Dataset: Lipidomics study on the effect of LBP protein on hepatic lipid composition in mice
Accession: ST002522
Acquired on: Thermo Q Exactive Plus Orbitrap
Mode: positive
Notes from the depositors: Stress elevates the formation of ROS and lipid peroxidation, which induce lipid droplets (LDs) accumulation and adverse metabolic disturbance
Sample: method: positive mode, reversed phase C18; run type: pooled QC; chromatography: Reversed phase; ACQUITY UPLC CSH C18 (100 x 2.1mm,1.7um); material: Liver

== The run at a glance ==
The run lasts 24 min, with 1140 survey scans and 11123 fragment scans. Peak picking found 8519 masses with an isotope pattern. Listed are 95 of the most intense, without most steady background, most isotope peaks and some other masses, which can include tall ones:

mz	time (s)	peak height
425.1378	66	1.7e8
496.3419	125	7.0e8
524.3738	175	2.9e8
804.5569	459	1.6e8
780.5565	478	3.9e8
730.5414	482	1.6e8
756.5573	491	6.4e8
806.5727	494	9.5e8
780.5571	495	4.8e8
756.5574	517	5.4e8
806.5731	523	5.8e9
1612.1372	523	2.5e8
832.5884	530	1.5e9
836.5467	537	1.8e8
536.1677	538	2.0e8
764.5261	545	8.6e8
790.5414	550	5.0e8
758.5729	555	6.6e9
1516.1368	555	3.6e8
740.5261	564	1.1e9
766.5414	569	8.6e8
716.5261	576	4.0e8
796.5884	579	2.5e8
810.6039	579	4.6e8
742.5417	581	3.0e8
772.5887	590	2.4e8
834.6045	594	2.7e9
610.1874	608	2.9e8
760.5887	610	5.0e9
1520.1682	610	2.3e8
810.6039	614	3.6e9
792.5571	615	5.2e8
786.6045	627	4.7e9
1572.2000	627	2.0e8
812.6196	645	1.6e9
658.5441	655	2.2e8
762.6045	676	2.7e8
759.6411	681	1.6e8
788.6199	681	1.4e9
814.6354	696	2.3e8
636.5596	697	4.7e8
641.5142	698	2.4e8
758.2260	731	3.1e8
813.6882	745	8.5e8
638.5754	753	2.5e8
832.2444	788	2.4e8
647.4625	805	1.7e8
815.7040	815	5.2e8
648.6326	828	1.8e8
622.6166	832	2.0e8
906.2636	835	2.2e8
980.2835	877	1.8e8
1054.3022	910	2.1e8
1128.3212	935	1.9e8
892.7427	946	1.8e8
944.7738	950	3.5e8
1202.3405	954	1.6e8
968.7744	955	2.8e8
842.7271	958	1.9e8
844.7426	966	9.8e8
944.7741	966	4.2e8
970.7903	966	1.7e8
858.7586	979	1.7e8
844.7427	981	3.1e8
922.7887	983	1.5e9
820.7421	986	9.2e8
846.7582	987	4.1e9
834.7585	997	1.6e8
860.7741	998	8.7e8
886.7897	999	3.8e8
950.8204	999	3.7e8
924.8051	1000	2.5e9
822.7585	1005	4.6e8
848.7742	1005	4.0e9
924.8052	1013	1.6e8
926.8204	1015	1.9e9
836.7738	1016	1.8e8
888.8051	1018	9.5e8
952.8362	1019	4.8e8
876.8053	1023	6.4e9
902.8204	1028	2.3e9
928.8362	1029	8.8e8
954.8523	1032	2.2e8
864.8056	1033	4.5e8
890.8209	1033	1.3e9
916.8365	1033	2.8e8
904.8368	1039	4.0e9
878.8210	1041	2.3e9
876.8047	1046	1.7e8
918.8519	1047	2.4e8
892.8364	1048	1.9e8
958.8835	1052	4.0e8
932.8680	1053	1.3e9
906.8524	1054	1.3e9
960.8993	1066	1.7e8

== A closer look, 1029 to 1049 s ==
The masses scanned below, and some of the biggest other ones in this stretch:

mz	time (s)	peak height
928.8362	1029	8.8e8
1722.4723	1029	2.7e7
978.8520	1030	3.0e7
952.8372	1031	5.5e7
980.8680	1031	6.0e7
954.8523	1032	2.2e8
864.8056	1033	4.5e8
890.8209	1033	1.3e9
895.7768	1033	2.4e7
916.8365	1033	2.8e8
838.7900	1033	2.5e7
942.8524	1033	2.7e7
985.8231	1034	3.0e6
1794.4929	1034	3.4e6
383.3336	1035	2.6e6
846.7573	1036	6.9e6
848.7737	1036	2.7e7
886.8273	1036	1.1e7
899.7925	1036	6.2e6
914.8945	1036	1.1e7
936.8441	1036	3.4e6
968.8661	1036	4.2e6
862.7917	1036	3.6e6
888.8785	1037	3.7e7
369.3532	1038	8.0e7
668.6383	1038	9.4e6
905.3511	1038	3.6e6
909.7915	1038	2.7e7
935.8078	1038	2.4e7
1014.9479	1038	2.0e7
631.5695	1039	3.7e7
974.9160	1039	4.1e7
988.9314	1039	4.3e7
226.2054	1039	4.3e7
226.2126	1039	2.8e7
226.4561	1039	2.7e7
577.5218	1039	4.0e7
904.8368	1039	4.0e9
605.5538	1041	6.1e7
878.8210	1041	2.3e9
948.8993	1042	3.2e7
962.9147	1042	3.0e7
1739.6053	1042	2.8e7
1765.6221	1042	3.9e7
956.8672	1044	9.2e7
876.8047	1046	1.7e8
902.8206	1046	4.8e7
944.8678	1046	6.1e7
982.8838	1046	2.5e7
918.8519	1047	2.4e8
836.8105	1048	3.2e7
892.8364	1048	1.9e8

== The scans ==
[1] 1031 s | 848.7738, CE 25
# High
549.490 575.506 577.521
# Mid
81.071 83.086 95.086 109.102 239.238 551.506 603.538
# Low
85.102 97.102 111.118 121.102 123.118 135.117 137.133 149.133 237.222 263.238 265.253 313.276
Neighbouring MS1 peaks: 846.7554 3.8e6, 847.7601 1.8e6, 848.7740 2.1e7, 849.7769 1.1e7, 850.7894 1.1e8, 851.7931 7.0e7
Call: [M+NH4]+ of TG 50:2, C53H98O6 (rule-based lipid annotation).
Assigned peaks: 603.538 C39H71O4+; 549.490 C35H65O4+; 239.238 C16H31O+; 135.117 C10H15+; 123.118 C9H15+; 121.102 C9H13+; 109.102 C8H13+; 97.102 C7H13+; 95.086 C7H11+; 83.086 C6H11+; 81.071 C6H9+

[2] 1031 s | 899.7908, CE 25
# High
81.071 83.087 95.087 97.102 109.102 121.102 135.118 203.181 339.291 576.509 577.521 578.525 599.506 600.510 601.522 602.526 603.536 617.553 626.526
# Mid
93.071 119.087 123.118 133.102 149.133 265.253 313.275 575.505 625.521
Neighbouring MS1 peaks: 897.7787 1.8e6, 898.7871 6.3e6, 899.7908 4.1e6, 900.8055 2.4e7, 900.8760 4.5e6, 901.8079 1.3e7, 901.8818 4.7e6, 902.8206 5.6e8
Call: Composition C57H104NO6+; not identified further. Confidence 0.98. Likely class: Glycerolipids. The selected precursor is its M+1 isotope peak.

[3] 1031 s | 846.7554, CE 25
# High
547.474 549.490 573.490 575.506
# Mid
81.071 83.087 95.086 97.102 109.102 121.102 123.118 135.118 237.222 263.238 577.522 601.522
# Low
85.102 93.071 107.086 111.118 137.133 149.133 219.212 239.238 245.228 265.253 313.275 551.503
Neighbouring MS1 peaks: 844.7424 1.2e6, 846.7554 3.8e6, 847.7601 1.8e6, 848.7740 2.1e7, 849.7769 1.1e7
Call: Composition C53H100NO6+; not identified further. Confidence 1.00. Likely class: Glycerolipids.
Assigned peaks: 601.522 C39H69O4+; 577.522 C37H69O4+; 573.490 C37H65O4+; 549.490 C35H65O4+; 237.222 C16H29O+; 149.133 C11H17+; 137.133 C10H17+; 135.118 C10H15+; 123.118 C9H15+; 121.102 C9H13+; 109.102 C8H13+; 97.102 C7H13+; 95.086 C7H11+; 83.087 C6H11+; 81.071 C6H9+

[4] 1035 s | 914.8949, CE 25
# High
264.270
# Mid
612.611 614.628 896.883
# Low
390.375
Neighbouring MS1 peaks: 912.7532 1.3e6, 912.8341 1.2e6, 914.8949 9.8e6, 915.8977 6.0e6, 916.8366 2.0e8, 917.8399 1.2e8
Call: Ion formula probably C60H116NO4+.

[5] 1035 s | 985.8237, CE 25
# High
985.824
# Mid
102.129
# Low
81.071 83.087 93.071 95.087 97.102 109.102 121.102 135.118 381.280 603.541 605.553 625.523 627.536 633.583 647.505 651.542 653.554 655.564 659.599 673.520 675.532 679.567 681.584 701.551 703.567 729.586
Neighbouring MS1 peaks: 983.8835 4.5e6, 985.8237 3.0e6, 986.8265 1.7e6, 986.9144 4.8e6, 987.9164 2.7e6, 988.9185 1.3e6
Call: Composition C63H110NaO6+; not identified further. Confidence 0.95. Likely class: Glycerolipids.
Assigned peaks: 985.824 C63H110NaO6+ (precursor); 729.586 C47H78NaO4+; 703.567 C45H76NaO4+; 701.551 C45H74NaO4+; 681.584 C43H78NaO4+; 679.567 C43H76NaO4+; 673.520 C43H70NaO4+; 659.599 C41H80NaO4+; 651.542 C43H71O4+; 647.505 C41H68NaO4+; 633.583 C39H78NaO4+; 627.536 C39H72NaO4+; 603.541 C39H71O4+; 381.280 C24H38NaO2+; 135.118 C10H15+; 121.102 C9H13+; 109.102 C8H13+; 97.102 C7H13+; 95.087 C7H11+; 93.071 C7H9+; 83.087 C6H11+; 81.071 C6H9+

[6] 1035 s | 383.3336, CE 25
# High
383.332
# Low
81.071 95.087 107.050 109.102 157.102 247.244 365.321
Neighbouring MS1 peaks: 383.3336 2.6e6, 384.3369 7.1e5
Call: [M+H]+ of C27H42O; best candidate, uncertain: 3,5-cholestadien-7-one, CC(C)CCCC(C)C1CCC2C3C(=O)C=C4C=CCCC4(C)C3CCC12C. Confidence 0.51. Likely class: Steroids and steroid derivatives.
Assigned peaks: 383.332 C27H43O+ (precursor); 247.244 C18H31+; 157.102 C12H13+; 109.102 C8H13+; 107.050 C7H7O+; 95.087 C7H11+; 81.071 C6H9+
Chance of each structure: 0.51 3,5-cholestadien-7-one, CC(C)CCCC(C)C1CCC2C3C(=O)C=C4C=CCCC4(C)C3CCC12C as [M+H]+; 0.13 CC(C)CCCC(C)C1CCC2C3=CC=C4CC(=O)CCC4(C)C3CCC21C as [M+H]+; 0.04 7-Oxocholesterol, CC(C)CCCC(C)C1CCC2C3C(=O)C=C4CC(O)CCC4(C)C3CCC12C as [M+H-H2O]+; 0.04 CC(C)CCCC(C)C1CCC2C3C(C=O)=C4C=CCCC4(C)C3CCC12C as [M+H]+; 0.28 not listed

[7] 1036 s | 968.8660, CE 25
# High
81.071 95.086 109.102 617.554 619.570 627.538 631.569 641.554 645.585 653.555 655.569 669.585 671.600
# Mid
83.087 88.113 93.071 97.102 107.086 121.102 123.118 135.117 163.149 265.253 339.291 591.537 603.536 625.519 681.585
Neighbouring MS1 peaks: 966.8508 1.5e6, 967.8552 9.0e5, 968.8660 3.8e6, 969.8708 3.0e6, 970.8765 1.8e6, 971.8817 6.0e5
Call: Ion formula probably C62H114NO6+.
Assigned peaks: 681.585 C45H77O4+; 669.585 C44H77O4+; 655.569 C43H75O4+; 653.555 C43H73O4+; 645.585 C42H77O4+; 641.554 C42H73O4+; 631.569 C41H75O4+; 627.538 C41H71O4+; 619.570 C40H75O4+; 617.554 C40H73O4+; 339.291 C21H39O3+; 163.149 C12H19+; 135.117 C10H15+; 123.118 C9H15+; 121.102 C9H13+; 109.102 C8H13+; 107.086 C8H11+; 97.102 C7H13+; 95.086 C7H11+; 93.071 C7H9+; 83.087 C6H11+; 81.071 C6H9+

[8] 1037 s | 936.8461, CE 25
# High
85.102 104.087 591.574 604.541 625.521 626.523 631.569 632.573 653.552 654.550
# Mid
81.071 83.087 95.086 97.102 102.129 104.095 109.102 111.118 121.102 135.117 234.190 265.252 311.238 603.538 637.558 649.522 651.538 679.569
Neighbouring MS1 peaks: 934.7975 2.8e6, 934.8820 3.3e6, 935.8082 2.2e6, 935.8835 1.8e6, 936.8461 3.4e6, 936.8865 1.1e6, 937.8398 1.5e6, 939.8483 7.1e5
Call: Composition C61H110NO5+; not identified further. Confidence 0.93. Likely class: Glycerolipids.
Assigned peaks: 679.569 C45H75O4+; 654.550 C42H72NO4+; 651.538 C43H71O4+; 631.569 C41H75O4+; 603.538 C39H71O4+; 591.574 C39H75O3+; 135.117 C10H15+; 121.102 C9H13+; 111.118 C8H15+; 109.102 C8H13+; 97.102 C7H13+; 95.086 C7H11+; 85.102 C6H13+; 83.087 C6H11+; 81.071 C6H9+

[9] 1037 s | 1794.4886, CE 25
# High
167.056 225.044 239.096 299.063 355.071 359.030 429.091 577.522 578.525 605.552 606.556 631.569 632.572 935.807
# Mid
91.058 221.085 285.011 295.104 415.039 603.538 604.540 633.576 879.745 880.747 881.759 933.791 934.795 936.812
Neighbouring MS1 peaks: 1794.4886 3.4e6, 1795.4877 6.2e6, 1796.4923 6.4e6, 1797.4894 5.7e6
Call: Likely siloxane background ion. Confidence 0.95.

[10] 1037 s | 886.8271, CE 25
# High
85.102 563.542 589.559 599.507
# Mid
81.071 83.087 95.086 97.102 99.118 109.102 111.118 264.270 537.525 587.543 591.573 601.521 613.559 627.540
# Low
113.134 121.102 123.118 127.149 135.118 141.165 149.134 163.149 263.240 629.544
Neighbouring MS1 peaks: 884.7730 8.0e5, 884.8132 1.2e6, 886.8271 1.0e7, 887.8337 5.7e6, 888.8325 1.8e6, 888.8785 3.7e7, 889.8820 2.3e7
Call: Ion formula probably C57H108NO5+.
Assigned peaks: 613.559 C41H73O3+; 589.559 C39H73O3+; 587.543 C39H71O3+; 264.270 C18H34N+; 149.134 C11H17+; 135.118 C10H15+; 121.102 C9H13+; 113.134 C8H17+; 111.118 C8H15+; 109.102 C8H13+; 99.118 C7H15+; 97.102 C7H13+; 95.086 C7H11+; 85.102 C6H13+; 83.087 C6H11+; 81.071 C6H9+

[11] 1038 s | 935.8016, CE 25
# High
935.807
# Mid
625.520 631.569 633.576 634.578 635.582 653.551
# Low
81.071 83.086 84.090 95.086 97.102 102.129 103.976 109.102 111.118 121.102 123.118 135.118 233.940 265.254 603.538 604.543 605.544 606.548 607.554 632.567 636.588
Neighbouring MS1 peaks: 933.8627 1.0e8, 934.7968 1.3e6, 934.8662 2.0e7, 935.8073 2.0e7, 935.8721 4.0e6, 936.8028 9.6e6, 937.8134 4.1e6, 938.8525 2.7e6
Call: Ion formula probably C59H106NaO6+.

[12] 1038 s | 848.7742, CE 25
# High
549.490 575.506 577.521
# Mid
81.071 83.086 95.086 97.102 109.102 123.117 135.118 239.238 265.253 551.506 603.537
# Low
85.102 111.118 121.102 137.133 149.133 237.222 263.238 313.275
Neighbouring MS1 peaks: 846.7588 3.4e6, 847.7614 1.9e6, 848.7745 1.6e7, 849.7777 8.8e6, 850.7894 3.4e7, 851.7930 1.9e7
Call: Level 3: TG 50:2 | C53H98O6 | [M+NH4]+.
Assigned peaks: 603.537 C39H71O4+; 549.490 C35H65O4+; 135.118 C10H15+; 123.117 C9H15+; 121.102 C9H13+; 109.102 C8H13+; 97.102 C7H13+; 95.086 C7H11+; 83.086 C6H11+; 81.071 C6H9+

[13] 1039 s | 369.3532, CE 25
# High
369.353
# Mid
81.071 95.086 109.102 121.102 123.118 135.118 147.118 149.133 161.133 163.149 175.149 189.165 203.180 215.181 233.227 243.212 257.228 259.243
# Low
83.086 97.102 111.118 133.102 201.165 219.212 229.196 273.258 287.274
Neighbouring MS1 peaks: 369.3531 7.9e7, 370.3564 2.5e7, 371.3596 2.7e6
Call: Composition C27H45+; not identified further. Confidence 1.00. Likely class: Steroids and steroid derivatives.
Assigned peaks: 369.353 C27H45+ (precursor); 257.228 C19H29+; 219.212 C16H27+; 215.181 C16H23+; 203.180 C15H23+; 201.165 C15H21+; 189.165 C14H21+; 175.149 C13H19+; 163.149 C12H19+; 161.133 C12H17+; 149.133 C11H17+; 147.118 C11H15+; 135.118 C10H15+; 133.102 C10H13+; 123.118 C9H15+; 121.102 C9H13+; 111.118 C8H15+; 109.102 C8H13+; 97.102 C7H13+; 95.086 C7H11+; 83.086 C6H11+; 81.071 C6H9+

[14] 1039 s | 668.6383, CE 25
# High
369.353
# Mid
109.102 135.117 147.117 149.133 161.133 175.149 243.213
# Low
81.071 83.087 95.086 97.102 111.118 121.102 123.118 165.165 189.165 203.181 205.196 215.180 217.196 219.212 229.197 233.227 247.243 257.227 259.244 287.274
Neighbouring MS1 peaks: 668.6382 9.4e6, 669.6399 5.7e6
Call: Level 3: CE 18:1 | C45H78O2 | [M+NH4]+.
Assigned peaks: 243.213 C18H27+; 233.227 C17H29+; 215.180 C16H23+; 203.181 C15H23+; 189.165 C14H21+; 175.149 C13H19+; 161.133 C12H17+; 149.133 C11H17+; 147.117 C11H15+; 135.117 C10H15+; 109.102 C8H13+

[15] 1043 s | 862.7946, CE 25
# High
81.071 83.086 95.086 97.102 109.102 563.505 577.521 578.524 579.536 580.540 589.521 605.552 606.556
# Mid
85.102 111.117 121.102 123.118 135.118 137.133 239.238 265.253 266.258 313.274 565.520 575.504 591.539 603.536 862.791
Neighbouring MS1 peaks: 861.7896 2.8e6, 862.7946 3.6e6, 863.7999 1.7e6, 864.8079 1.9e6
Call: Ion formula probably C55H105O6+. The selected precursor is its M+1 isotope peak.

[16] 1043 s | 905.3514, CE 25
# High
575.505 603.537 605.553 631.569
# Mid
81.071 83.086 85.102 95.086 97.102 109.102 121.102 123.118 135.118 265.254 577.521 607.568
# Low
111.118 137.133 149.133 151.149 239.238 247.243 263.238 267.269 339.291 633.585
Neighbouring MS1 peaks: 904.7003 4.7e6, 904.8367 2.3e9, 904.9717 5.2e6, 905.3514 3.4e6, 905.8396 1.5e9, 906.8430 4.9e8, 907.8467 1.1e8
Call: Fragments with one fitting formula: 135.118 C10H15+, 123.118 C9H15+, 121.102 C9H13+, 109.102 C8H13+, 97.102 C7H13+, 95.086 C7H11+, 85.102 C6H13+, 83.086 C6H11+, 81.071 C6H9+. Formula: undetermined. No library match. The spectrum may be mixed.

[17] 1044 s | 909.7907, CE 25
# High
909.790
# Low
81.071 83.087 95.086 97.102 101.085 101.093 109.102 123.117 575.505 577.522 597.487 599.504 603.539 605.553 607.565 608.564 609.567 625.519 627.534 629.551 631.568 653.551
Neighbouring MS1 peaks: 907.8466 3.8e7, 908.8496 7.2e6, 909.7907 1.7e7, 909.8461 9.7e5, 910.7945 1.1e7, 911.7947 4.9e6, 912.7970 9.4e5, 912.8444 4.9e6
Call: Fragments with one fitting formula: 123.117 C9H15+, 109.102 C8H13+, 97.102 C7H13+, 95.086 C7H11+, 83.087 C6H11+, 81.071 C6H9+. Formula: undetermined. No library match.

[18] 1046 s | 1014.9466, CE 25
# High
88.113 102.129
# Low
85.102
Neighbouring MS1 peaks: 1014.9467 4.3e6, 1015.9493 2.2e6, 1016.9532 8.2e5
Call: Composition C65H124NO6+; not identified further. Confidence 0.91. Likely class: Glycerolipids.
Assigned peaks: 85.102 C6H13+

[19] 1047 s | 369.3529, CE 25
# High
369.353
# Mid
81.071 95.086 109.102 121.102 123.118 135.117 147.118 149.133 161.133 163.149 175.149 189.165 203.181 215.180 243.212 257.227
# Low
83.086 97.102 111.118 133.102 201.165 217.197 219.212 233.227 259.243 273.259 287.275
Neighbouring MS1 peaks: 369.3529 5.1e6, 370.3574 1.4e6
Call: [M+H-H2O]+ of C27H46O; a weak lead is Cholesterol, CC(C)CCCC(C)C1CCC2C3CC=C4CC(O)CCC4(C)C3CCC12C or something close to it. Confidence 0.61. Likely class: Steroids and steroid derivatives.
Assigned peaks: 369.353 C27H45+ (precursor); 287.275 C21H35+; 273.259 C20H33+; 259.243 C19H31+; 243.212 C18H27+; 219.212 C16H27+; 217.197 C16H25+; 203.181 C15H23+; 201.165 C15H21+; 189.165 C14H21+; 175.149 C13H19+; 163.149 C12H19+; 161.133 C12H17+; 149.133 C11H17+; 147.118 C11H15+; 135.117 C10H15+; 133.102 C10H13+; 123.118 C9H15+; 121.102 C9H13+; 111.118 C8H15+; 109.102 C8H13+; 97.102 C7H13+; 95.086 C7H11+; 83.086 C6H11+; 81.071 C6H9+
Chance of each structure for C27H46O [M+H-H2O]+: 0.43 Cholesterol, CC(C)CCCC(C)C1CCC2C3CC=C4CC(O)CCC4(C)C3CCC12C; 0.57 not listed

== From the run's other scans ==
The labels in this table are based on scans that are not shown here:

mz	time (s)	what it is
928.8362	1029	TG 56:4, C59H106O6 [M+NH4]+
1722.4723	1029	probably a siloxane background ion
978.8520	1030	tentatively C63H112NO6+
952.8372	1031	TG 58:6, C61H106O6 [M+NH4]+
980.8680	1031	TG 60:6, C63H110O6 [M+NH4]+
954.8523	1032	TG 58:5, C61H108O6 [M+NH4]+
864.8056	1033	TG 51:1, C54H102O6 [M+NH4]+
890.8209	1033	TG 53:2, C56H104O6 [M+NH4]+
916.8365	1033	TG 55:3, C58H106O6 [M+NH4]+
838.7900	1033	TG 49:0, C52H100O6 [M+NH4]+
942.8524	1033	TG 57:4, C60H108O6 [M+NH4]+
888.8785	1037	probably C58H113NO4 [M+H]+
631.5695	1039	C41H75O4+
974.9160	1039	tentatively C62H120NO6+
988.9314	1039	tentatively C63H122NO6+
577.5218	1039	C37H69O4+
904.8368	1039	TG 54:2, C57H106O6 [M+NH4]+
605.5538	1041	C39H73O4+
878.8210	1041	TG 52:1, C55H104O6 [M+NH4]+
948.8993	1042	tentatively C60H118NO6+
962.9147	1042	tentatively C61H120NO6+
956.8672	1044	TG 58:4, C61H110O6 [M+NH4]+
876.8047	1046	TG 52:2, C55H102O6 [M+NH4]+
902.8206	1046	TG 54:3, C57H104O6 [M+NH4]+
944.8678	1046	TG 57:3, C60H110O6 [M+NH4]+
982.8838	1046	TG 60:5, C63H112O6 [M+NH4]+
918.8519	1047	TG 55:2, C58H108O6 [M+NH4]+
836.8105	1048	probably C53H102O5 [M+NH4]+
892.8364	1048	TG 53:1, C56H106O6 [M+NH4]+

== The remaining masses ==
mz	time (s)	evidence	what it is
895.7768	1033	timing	probably [M+Na]+ of the molecule that gives 890.8209 (TG 53:2)
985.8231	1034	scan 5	C63H110NaO6+
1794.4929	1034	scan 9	probably a siloxane background ion
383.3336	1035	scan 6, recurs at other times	tentatively 3,5-cholestadien-7-one, C27H42O [M+H]+ (perhaps background, or a peak's tail)
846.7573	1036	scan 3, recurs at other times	C53H100NO6+ (perhaps background, or a peak's tail)
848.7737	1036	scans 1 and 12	TG 50:2, C53H98O6 [M+NH4]+
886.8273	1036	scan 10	tentatively C57H108NO5+
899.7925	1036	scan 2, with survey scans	probably an isotope peak of 898.7880
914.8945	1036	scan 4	tentatively C60H116NO4+
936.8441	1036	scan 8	C61H110NO5+
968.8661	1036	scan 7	tentatively C62H114NO6+
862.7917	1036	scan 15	perhaps an isotope peak of C55H105O6+
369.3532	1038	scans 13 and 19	tentatively Cholesterol or an isomer, C27H46O [M+H-H2O]+
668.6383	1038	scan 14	CE 18:1, C45H78O2 [M+NH4]+
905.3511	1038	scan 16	not assigned
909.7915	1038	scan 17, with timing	probably [M+Na]+ of the molecule that gives 904.8368 (TG 54:2)
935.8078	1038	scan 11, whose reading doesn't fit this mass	not assigned
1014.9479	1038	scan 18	C65H124NO6+
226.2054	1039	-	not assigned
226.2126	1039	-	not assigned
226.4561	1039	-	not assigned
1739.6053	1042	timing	probably [2M+NH4]+ of the molecule that gives 878.8210 (TG 52:1)
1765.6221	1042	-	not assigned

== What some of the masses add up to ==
- At 1033 s, 2 masses probably come from one molecule, TG 53:2 (C56H104O6): 890.8209 [M+NH4]+ and 895.7768 [M+Na]+.
- At 1039 s, 2 masses probably come from one molecule, TG 54:2 (C57H106O6): 904.8368 [M+NH4]+ and 909.7915 [M+Na]+.
- At 1041 s, 2 masses probably come from one molecule, TG 52:1 (C55H104O6): 878.8210 [M+NH4]+ and 1739.6053 [2M+NH4]+.